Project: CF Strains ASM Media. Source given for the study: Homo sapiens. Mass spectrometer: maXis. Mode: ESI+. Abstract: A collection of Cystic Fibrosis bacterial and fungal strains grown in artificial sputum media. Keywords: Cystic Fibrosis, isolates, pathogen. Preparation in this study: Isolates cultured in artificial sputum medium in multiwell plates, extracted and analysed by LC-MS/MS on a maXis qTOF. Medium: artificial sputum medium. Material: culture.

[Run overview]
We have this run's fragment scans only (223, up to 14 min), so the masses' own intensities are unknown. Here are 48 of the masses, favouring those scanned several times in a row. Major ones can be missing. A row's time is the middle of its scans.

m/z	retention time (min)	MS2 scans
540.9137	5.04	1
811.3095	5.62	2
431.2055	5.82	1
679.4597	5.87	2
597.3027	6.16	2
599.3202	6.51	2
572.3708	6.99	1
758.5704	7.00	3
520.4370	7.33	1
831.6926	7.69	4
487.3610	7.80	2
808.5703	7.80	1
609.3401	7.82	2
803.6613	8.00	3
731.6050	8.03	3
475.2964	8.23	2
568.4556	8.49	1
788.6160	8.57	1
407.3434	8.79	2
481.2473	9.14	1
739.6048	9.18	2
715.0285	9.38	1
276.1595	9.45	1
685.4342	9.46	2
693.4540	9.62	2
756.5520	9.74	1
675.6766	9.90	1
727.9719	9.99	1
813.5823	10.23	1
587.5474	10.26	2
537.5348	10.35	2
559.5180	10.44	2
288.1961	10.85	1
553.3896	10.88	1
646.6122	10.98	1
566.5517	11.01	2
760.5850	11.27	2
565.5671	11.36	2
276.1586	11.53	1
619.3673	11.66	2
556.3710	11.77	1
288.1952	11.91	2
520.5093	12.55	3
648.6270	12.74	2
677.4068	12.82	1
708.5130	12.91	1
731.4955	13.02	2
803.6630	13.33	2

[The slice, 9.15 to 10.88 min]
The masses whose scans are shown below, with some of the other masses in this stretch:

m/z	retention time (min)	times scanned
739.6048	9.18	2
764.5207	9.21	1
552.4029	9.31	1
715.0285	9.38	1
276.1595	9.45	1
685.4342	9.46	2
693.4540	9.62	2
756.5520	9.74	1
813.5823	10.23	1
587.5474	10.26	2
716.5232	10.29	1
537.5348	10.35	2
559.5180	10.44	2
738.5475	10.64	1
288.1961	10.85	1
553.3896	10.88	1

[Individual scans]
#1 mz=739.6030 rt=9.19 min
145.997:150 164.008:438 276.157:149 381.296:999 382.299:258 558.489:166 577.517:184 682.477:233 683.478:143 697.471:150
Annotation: Ion formula probably C42H84NaO8+. A better scan would help confirm this.
Peaks:
  381.296: C21H42NaO4+
  577.517: C35H70NaO4+

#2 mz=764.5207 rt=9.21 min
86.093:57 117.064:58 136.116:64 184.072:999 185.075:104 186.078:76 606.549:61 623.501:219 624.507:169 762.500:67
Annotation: The ion is C43H75NO8P+. Likely class: Glycerophospholipids.
Peaks:
  606.549: C38H72NO4+
  624.507: C37H71NO4P+

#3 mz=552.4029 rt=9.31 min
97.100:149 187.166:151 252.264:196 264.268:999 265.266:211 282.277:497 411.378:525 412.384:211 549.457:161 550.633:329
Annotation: Ion formula probably C28H59NO7P+.

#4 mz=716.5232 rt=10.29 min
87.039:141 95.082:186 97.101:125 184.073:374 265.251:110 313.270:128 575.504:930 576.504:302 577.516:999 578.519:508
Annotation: The ion is C39H75NO8P+. Likely class: Glycerophospholipids.
Peaks:
  97.101: C7H13+
  184.073: C5H15NO4P+
  265.251: C18H33O+
  575.504: C37H67O4+

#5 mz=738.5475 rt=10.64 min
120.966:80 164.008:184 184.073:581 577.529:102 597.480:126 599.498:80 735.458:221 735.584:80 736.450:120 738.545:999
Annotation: [M+H]+ of PC O-34:5, C42H76NO7P (rule-based lipid annotation).
Peaks:
  184.073: C5H15NO4P+
  738.545: C42H77NO7P+ (precursor)

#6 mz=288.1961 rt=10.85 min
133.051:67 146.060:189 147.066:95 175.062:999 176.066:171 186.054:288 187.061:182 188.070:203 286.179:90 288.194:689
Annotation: The ion is C18H26NO2+. Likely class: Quinolines and derivatives.
Peaks:
  146.060: C9H8NO+
  188.070: C11H10NO2+
  288.194: C18H26NO2+ (precursor)

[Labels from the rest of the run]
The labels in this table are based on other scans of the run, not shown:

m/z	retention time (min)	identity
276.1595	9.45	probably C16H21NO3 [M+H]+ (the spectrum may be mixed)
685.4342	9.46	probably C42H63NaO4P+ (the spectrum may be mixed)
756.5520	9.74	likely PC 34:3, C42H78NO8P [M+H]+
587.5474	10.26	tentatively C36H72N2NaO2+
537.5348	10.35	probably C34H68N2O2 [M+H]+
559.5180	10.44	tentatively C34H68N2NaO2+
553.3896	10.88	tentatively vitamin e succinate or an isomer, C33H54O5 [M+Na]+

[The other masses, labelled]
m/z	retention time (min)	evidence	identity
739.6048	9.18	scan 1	tentatively C42H84NaO8+
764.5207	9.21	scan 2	C43H75NO8P+
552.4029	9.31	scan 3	tentatively C28H59NO7P+
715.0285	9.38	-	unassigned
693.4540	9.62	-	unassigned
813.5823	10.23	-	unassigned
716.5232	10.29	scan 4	C39H75NO8P+
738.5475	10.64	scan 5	PC O-34:5, C42H76NO7P [M+H]+
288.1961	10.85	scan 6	C18H26NO2+